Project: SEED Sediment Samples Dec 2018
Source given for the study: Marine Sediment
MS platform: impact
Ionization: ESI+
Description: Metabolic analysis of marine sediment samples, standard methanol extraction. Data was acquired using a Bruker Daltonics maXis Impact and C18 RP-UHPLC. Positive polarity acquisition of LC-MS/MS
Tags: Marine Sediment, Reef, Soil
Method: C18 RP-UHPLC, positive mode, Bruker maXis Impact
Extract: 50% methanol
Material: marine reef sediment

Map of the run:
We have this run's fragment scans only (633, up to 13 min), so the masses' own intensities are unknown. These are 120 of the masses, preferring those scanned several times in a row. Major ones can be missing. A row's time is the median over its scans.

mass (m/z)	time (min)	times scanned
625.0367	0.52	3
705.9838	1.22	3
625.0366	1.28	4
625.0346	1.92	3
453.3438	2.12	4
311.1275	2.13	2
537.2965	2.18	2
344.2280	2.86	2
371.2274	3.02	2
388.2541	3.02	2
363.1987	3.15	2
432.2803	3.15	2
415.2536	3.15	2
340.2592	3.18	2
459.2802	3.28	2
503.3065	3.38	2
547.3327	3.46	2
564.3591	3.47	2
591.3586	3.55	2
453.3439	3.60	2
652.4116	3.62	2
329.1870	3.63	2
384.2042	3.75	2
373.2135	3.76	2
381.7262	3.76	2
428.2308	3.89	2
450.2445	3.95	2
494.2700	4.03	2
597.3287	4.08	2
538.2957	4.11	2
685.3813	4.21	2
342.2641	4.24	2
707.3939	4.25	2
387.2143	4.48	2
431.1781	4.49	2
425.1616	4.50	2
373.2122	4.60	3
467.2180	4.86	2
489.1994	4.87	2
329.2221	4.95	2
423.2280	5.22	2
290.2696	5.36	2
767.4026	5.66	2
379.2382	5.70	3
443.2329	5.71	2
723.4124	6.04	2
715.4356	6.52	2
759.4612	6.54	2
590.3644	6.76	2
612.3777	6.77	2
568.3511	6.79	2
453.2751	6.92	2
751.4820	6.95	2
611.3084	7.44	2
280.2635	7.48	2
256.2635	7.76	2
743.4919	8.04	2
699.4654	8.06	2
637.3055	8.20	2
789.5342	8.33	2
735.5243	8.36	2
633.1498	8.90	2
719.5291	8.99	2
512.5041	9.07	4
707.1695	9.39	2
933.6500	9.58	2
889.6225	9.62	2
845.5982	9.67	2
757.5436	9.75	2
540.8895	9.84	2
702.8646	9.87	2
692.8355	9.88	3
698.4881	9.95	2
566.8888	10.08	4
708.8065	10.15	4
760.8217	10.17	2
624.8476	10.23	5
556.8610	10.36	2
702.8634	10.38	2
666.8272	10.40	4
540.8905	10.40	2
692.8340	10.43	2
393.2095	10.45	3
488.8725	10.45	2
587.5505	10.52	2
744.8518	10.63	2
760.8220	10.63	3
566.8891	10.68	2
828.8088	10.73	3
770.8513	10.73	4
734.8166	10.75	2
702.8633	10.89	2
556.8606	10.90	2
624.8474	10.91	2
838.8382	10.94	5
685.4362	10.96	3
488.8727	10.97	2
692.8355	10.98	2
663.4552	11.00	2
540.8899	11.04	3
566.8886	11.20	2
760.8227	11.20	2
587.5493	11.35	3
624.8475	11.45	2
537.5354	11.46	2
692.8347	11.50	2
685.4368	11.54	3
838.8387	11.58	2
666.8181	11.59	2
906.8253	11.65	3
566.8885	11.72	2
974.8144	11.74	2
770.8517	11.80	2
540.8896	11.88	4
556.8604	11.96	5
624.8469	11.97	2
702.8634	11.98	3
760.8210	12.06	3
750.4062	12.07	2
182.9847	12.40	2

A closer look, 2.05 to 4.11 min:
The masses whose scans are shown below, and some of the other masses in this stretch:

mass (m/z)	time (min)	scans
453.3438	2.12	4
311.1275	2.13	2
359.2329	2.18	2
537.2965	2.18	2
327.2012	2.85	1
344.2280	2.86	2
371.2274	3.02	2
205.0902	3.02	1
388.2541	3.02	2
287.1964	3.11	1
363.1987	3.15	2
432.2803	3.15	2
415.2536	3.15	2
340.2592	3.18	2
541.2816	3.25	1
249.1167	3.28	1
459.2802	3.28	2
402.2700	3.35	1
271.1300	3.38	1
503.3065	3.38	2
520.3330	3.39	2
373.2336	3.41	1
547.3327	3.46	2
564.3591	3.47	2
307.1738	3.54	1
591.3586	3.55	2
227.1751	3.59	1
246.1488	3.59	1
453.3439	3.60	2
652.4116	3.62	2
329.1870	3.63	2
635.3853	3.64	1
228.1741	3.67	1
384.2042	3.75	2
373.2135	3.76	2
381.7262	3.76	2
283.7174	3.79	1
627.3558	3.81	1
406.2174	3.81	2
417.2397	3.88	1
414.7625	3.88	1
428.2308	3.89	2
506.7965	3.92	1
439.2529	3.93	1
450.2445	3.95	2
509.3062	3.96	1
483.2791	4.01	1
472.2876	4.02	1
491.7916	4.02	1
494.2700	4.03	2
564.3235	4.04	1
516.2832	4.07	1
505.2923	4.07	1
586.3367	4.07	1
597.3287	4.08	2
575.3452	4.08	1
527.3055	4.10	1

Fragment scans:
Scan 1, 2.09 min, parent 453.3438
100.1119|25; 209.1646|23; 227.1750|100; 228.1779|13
Composition C24H45N4O4+; not identified further.
Annotated peaks: 227.1750: C12H23N2O2+ | 209.1646: C12H21N2O+ | 100.1119: C6H14N+

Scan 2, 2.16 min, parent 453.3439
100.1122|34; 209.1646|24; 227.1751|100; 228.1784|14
Composition C24H45N4O4+; not identified further.
Annotated peaks: 227.1751: C12H23N2O2+ | 209.1646: C12H21N2O+ | 100.1122: C6H14N+

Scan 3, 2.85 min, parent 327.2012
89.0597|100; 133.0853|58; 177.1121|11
heptaethylene glycol, OCCOCCOCCOCCOCCOCCOCCO; C14H30O8, [M+H]+. No standard was run. Class: Organooxygen compounds.
Candidates for C14H30O8 [M+H]+, with the chance of each: heptaethylene glycol, OCCOCCOCCOCCOCCOCCOCCO: 99% | not listed: 1%
Annotated peaks: 177.1121: C8H17O4+ from *CCOCCOCCOCCO | 133.0853: C6H13O3+ from *CCOCCOCCO | 89.0597: C4H9O2+ from *CCOCCO

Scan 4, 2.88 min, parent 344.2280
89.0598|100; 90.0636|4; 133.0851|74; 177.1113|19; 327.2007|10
Appears at about the same time as scan 3, and together they fit one molecule, C14H30O8, as [M+H]+ there and [M+NH4]+ here. heptaethylene glycol, OCCOCCOCCOCCOCCOCCOCCO; C14H30O8, [M+NH4]+. No standard was run. Class: Organooxygen compounds.
Candidates for C14H30O8 [M+NH4]+, with the chance of each: heptaethylene glycol, OCCOCCOCCOCCOCCOCCOCCO: 96% | not listed: 4%
Annotated peaks: 327.2007: C14H31O8+ loss of NH3 | 177.1113: C8H17O4+ from *CCOCCOCCOCCO | 133.0851: C6H13O3+ from *CCOCCOCCO | 89.0598: C4H9O2+ from *CCOCCO

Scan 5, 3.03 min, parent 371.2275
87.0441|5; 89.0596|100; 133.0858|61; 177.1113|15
Octaethylene glycol, OCCOCCOCCOCCOCCOCCOCCOCCO; C16H34O9, [M+H]+. No standard was run. Class: Organooxygen compounds.
Candidates for C16H34O9 [M+H]+, with the chance of each: Octaethylene glycol, OCCOCCOCCOCCOCCOCCOCCOCCO: 92% | not listed: 8%
Annotated peaks: 177.1113: C8H17O4+ from *CCOCCOCCOCCO | 133.0858: C6H13O3+ from *CCOCCOCCO | 89.0596: C4H9O2+ from *CCOCCO | 87.0441: C4H7O2+

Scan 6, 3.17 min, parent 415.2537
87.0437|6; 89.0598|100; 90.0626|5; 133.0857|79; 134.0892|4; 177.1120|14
Formula C18H38O10, ion [M+H]+. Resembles Nonaethylene glycol (C(CO)OCCOCCOCCOCCOCCOCCOCCOCCO) but not peak for peak; possibly an isomer.
Annotated peaks: 177.1120: C8H17O4+ | 133.0857: C6H13O3+ | 89.0598: C4H9O2+ | 87.0437: C4H7O2+

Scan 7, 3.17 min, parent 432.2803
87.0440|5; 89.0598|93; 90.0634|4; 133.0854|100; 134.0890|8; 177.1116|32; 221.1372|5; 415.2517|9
Comes out with scan 6, and together they fit one molecule, C18H38O10, as [M+H]+ there and [M+NH4]+ here. Likely Nonaethylene glycol, OCCOCCOCCOCCOCCOCCOCCOCCOCCO (C18H38O10, [M+NH4]+). Class: Organooxygen compounds.
Candidates for C18H38O10 [M+NH4]+, with the chance of each: Nonaethylene glycol, OCCOCCOCCOCCOCCOCCOCCOCCOCCO: 87% | not listed: 13%
Annotated peaks: 415.2517: C18H39O10+ loss of NH3 | 221.1372: C10H21O5+ from *CCOCCOCCOCCOCCO | 177.1116: C8H17O4+ from *CCOCCOCCOCCO | 133.0854: C6H13O3+ from *CCOCCOCCO | 89.0598: C4H9O2+ from *CCOCCO | 87.0440: C4H7O2+

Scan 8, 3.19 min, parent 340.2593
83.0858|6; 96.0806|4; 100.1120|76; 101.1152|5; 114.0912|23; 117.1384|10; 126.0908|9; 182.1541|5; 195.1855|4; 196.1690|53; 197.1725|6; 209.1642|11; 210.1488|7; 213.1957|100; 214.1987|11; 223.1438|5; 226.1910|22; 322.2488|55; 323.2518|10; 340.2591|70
Composition C18H34N3O3+; not identified further.
Annotated peaks: 340.2591: C18H34N3O3+ (precursor) | 322.2488: C18H32N3O2+ loss of H2O | 226.1910: C12H24N3O+ | 223.1438: C12H19N2O2+ | 213.1957: C12H25N2O+ | 210.1488: C12H20NO2+ | 209.1642: C12H21N2O+ | 196.1690: C12H22NO+ | 195.1855: C12H23N2+ | 182.1541: C11H20NO+ | 126.0908: C7H12NO+ | 117.1384: C6H17N2+ | 114.0912: C6H12NO+ | 100.1120: C6H14N+ | 96.0806: C6H10N+ | 83.0858: C6H11+

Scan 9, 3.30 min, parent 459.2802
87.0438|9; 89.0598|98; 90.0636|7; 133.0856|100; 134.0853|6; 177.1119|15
Composition C20H43O11+; not identified further.
Annotated peaks: 177.1119: C8H17O4+ | 133.0856: C6H13O3+ | 89.0598: C4H9O2+ | 87.0438: C4H7O2+

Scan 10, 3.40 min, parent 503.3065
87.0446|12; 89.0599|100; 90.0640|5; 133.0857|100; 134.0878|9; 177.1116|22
Neutral formula C22H46O12 ([M+H]+); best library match undecaethylene glycol, SMILES OCCOCCOCCOCCOCCOCCOCCOCCOCCOCCOCCO.
Annotated peaks: 177.1116: C8H17O4+ from *CCOCCOCCOCCO | 133.0857: C6H13O3+ from *CCOCCOCCO | 89.0599: C4H9O2+ from *CCOCCO | 87.0446: C4H7O2+

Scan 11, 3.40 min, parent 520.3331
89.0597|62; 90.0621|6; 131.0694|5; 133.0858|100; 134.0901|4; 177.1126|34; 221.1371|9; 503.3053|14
Comes out with scan 10, and together they fit one molecule, C22H46O12, as [M+H]+ there and [M+NH4]+ here. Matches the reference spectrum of undecaethylene glycol. Formula C22H46O12, ion [M+NH4]+, structure OCCOCCOCCOCCOCCOCCOCCOCCOCCOCCOCCO.
Annotated peaks: 503.3053: C22H47O12+ loss of NH3 | 221.1371: C10H21O5+ from *CCOCCOCCOCCOCCO | 177.1126: C8H17O4+ from *CCOCCOCCOCCO | 133.0858: C6H13O3+ from *CCOCCOCCO | 131.0694: C6H11O3+ | 89.0597: C4H9O2+ from *CCOCCO

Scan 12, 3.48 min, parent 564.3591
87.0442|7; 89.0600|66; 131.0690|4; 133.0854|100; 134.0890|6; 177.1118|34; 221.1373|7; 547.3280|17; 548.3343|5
C24H50O13, seen as [M+NH4]+. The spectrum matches dodecaethylene glycol, OCCOCCOCCOCCOCCOCCOCCOCCOCCOCCOCCOCCO (MSI level 2). (Organic oxygen compounds / Organooxygen compounds).
Annotated peaks: 221.1373: C10H21O5+ from *CCOCCOCCOCCOCCO | 177.1118: C8H17O4+ from *CCOCCOCCOCCO | 133.0854: C6H13O3+ from *CCOCCOCCO | 89.0600: C4H9O2+ from *CCOCCO | 87.0442: C4H7O2+

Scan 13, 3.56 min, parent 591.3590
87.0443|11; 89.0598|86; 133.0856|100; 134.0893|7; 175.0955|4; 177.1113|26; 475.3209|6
Neutral formula C26H54O14 ([M+H]+); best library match HO-PEG13-OH, SMILES C(COCCOCCOCCOCCOCCOCCOCCOCCO)OCCOCCOCCOCCO.
Annotated peaks: 177.1113: C8H17O4+ from *CCOCCOCCOCCO | 175.0955: C8H15O4+ | 133.0856: C6H13O3+ from *CCOCCOCCO | 89.0598: C4H9O2+ from *CCOCCO | 87.0443: C4H7O2+

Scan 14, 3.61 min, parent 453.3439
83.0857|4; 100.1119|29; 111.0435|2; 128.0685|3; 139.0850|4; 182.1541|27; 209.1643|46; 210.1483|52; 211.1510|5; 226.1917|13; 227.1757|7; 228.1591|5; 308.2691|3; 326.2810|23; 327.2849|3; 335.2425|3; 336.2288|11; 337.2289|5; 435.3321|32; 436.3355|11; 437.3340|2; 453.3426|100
Composition C24H45N4O4+; not identified further. Class: Lactams.
Annotated peaks: 453.3426: C24H45N4O4+ (precursor) | 435.3321: C24H43N4O3+ loss of H2O | 335.2425: C18H31N4O2+ | 308.2691: C18H34N3O+ | 228.1591: C12H22NO3+ | 227.1757: C12H23N2O2+ | 226.1917: C12H24N3O+ | 210.1483: C12H20NO2+ | 209.1643: C12H21N2O+ | 182.1541: C11H20NO+ | 111.0435: C6H7O2+ | 100.1119: C6H14N+ | 83.0857: C6H11+

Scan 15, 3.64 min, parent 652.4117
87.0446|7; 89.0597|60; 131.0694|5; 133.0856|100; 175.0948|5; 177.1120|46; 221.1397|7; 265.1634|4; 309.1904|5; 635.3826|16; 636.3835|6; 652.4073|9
Tentative: HO-PEG14-OH (C28H58O15, [M+NH4]+), OCCOCCOCCOCCOCCOCCOCCOCCOCCOCCOCCOCCOCCOCCO, or a close isomer.
Annotated peaks: 652.4073: C28H62NO15+ (precursor) | 177.1120: C8H17O4+ | 133.0856: C6H13O3+ | 131.0694: C6H11O3+ | 89.0597: C4H9O2+ | 87.0446: C4H7O2+

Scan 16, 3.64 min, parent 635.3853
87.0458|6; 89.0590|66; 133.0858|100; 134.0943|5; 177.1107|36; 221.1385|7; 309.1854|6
Elutes with scan 15, and together they fit one molecule, C28H58O15, as [M+NH4]+ there and [M+H]+ here. Likely HO-PEG14-OH, OCCOCCOCCOCCOCCOCCOCCOCCOCCOCCOCCOCCOCCOCCO (C28H58O15, [M+H]+). Class: Organooxygen compounds.
Candidates for C28H58O15 [M+H]+, with the chance of each: HO-PEG14-OH, OCCOCCOCCOCCOCCOCCOCCOCCOCCOCCOCCOCCOCCOCCO: 81% | not listed: 19%
Annotated peaks: 309.1854: C21H25O2+ | 221.1385: C10H21O5+ from *CCOCCOCCOCCOCCO | 133.0858: C6H13O3+ from *CCOCCOCCO | 89.0590: C4H9O2+ from *CCOCCO

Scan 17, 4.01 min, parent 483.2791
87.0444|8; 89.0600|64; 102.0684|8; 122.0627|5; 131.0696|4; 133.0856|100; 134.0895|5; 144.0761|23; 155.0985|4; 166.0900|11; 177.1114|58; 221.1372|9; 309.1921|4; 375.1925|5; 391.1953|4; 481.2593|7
Fragments with one fitting formula: 144.0761 C5H10N3O2+, 133.0856 C6H13O3+, 89.0600 C4H9O2+, 87.0444 C4H7O2+. Possible markers: 133.0856 (polyethylene glycol unit), 89.0600 (polyethylene glycol unit). No formula scored well. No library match.

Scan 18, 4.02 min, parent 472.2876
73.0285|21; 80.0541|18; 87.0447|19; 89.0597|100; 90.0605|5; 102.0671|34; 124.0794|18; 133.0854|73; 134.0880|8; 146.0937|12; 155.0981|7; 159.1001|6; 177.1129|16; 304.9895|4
Fragments with one fitting formula: 133.0854 C6H13O3+, 89.0597 C4H9O2+, 73.0285 C3H5O2+. Possible markers: 133.0854 (polyethylene glycol unit), 89.0597 (polyethylene glycol unit). No formula scored well. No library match.

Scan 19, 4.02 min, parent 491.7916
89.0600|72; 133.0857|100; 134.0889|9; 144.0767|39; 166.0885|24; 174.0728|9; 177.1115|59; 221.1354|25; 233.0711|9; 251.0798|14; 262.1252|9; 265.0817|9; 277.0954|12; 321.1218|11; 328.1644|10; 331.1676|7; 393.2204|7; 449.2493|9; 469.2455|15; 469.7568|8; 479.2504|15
Fragments with one fitting formula: 144.0767 C5H10N3O2+, 133.0857 C6H13O3+, 89.0600 C4H9O2+. Possible markers: 133.0857 (polyethylene glycol unit), 89.0600 (polyethylene glycol unit). No formula scored well. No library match.

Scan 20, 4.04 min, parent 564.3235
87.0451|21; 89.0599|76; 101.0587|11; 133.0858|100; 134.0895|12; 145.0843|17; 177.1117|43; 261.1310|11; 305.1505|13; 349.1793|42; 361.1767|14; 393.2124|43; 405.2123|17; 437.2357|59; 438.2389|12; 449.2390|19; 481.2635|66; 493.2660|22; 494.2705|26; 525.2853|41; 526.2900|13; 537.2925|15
Fragments with one fitting formula: 133.0858 C6H13O3+, 89.0599 C4H9O2+. Possible markers: 133.0858 (polyethylene glycol unit), 89.0599 (polyethylene glycol unit). No formula scored well. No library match.

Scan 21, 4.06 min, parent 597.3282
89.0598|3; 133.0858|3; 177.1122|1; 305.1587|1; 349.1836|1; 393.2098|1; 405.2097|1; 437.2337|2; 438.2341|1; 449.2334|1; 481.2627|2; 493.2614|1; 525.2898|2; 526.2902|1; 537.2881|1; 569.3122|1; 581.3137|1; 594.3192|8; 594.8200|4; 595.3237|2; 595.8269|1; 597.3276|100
Fragments with one fitting formula: 133.0858 C6H13O3+, 89.0598 C4H9O2+. Possible markers: 133.0858 (polyethylene glycol unit), 89.0598 (polyethylene glycol unit). No formula scored well. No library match.

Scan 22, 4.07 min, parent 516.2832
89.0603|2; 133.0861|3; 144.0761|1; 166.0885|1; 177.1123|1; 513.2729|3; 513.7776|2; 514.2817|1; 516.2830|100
Tentative composition C22H46NO10S+. This scan alone may not settle the call.
Annotated peaks: 516.2830: C22H46NO10S+ (precursor) | 177.1123: C8H17O4+ | 166.0885: C6H16NO2S+ | 133.0861: C6H13O3+ | 89.0603: C4H9O2+

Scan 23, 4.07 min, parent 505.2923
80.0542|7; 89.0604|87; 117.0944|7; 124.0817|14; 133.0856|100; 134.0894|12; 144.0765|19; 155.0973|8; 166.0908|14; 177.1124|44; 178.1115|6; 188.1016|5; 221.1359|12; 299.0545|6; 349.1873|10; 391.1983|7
Fragments with one fitting formula: 144.0765 C5H10N3O2+, 133.0856 C6H13O3+. Possible markers: 133.0856 (polyethylene glycol unit). No formula scored well. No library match.

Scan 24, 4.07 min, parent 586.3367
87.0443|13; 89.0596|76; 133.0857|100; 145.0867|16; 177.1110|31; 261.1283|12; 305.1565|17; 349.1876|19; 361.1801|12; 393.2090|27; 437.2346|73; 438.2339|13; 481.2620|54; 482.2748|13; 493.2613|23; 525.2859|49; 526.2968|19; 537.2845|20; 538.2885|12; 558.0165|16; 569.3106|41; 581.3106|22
Mass differences fit NH3 to 569.3106. Fragments with one fitting formula: 133.0857 C6H13O3+, 89.0596 C4H9O2+, 87.0443 C4H7O2+. Possible markers: 133.0857 (polyethylene glycol unit), 89.0596 (polyethylene glycol unit). No formula scored well. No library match.

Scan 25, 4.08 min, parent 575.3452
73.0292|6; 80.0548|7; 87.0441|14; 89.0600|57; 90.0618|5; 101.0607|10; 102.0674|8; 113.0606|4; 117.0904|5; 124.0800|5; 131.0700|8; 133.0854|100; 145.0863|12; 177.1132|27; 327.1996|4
Fragments with one fitting formula: 145.0863 C7H13O3+, 133.0854 C6H13O3+, 131.0700 C6H11O3+, 89.0600 C4H9O2+, 87.0441 C4H7O2+. Possible markers: 133.0854 (polyethylene glycol unit), 89.0600 (polyethylene glycol unit). No formula scored well. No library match.

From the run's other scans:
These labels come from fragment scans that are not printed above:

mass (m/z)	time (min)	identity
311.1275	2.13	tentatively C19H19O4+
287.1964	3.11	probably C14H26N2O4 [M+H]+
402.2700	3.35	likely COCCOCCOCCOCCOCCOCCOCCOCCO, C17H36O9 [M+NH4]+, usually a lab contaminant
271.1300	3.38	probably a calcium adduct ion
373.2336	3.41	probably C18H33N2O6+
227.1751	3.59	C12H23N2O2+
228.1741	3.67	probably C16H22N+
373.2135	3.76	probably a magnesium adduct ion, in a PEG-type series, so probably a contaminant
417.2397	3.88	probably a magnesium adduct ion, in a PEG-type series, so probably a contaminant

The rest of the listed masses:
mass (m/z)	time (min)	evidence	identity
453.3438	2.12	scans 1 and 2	C24H45N4O4+
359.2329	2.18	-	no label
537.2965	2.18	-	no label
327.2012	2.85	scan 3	heptaethylene glycol, C14H30O8 [M+H]+, usually a lab contaminant
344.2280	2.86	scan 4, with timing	probably [M+NH4]+ of the molecule that gives 327.2012 (heptaethylene glycol), usually a lab contaminant
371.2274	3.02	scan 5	Octaethylene glycol, C16H34O9 [M+H]+, usually a lab contaminant
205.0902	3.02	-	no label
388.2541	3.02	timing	probably [M+NH4]+ of the molecule that gives 371.2274 (Octaethylene glycol), usually a lab contaminant
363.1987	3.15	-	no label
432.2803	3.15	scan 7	likely Nonaethylene glycol, C18H38O10 [M+NH4]+, usually a lab contaminant
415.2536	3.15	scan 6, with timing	probably [M+H]+ of the molecule that gives 432.2803 (likely Nonaethylene glycol), usually a lab contaminant
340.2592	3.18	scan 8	C18H34N3O3+
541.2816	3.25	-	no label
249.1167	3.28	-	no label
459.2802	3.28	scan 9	C20H43O11+, in a PEG-type series, so probably a contaminant
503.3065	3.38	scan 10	putatively undecaethylene glycol, C22H46O12 [M+H]+, usually a lab contaminant
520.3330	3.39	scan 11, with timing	probably [M+NH4]+ of the molecule that gives 503.3065 (putatively undecaethylene glycol), usually a lab contaminant
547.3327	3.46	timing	probably [M+H]+ of the molecule that gives 564.3591 (putatively dodecaethylene glycol), usually a lab contaminant
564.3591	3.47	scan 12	putatively dodecaethylene glycol, C24H50O13 [M+NH4]+, usually a lab contaminant
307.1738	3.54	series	probably an ethoxylated polymer, in a series with steps of C2H4O
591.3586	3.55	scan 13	putatively HO-PEG13-OH, C26H54O14 [M+H]+, usually a lab contaminant
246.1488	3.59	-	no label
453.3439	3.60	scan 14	C24H45N4O4+
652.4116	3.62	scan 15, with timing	probably [M+NH4]+ of the molecule that gives 635.3853 (likely HO-PEG14-OH), usually a lab contaminant
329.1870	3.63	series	probably an ethoxylated polymer, in a series with steps of C2H4O
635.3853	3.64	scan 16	likely HO-PEG14-OH, C28H58O15 [M+H]+, usually a lab contaminant
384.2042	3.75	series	probably an ethoxylated polymer, in a series with steps of C2H4O
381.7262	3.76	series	probably an ethoxylated polymer, in a series with steps of C2H4O
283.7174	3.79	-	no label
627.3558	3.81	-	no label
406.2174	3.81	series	probably an ethoxylated polymer, in a series with steps of C2H4O
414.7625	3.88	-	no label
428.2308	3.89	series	probably an ethoxylated polymer, in a series with steps of C2H4O
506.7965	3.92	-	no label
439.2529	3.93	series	probably an ethoxylated polymer, in a series with steps of C2H4O
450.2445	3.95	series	probably an ethoxylated polymer, in a series with steps of C2H4O
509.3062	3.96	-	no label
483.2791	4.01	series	probably an ethoxylated polymer, in a series with steps of C2H4O
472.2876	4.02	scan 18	no label
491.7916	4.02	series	probably an ethoxylated polymer, in a series with steps of C2H4O
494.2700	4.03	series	probably an ethoxylated polymer, in a series with steps of C2H4O
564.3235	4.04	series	probably an ethoxylated polymer, in a series with steps of C2H4O
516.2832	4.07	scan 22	tentatively C22H46NO10S+, in a PEG-type series, so probably a contaminant
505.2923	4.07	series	probably an ethoxylated polymer, in a series with steps of C2H4O
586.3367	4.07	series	probably an ethoxylated polymer, in a series with steps of C2H4O
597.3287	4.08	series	probably an ethoxylated polymer, in a series with steps of C2H4O
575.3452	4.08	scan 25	no label
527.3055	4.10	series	probably an ethoxylated polymer, in a series with steps of C2H4O

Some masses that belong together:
- At 2.85 min, 2 masses probably come from one molecule, heptaethylene glycol (C14H30O8), usually a lab contaminant: 327.2012 [M+H]+ and 344.2280 [M+NH4]+.
- At 3.02 min, 2 masses probably come from one molecule, Octaethylene glycol (C16H34O9), usually a lab contaminant: 371.2274 [M+H]+ and 388.2541 [M+NH4]+.
- At 3.15 min, 2 masses probably come from one molecule, likely Nonaethylene glycol (C18H38O10), usually a lab contaminant: 432.2803 [M+NH4]+ and 415.2536 [M+H]+.
- At 3.38 min, 2 masses probably come from one molecule, putatively undecaethylene glycol (C22H46O12), usually a lab contaminant: 503.3065 [M+H]+ and 520.3330 [M+NH4]+.
- At 3.47 min, 2 masses probably come from one molecule, putatively dodecaethylene glycol (C24H50O13), usually a lab contaminant: 564.3591 [M+NH4]+ and 547.3327 [M+H]+.
- At 3.64 min, 2 masses probably come from one molecule, likely HO-PEG14-OH (C28H58O15), usually a lab contaminant: 635.3853 [M+H]+ and 652.4116 [M+NH4]+.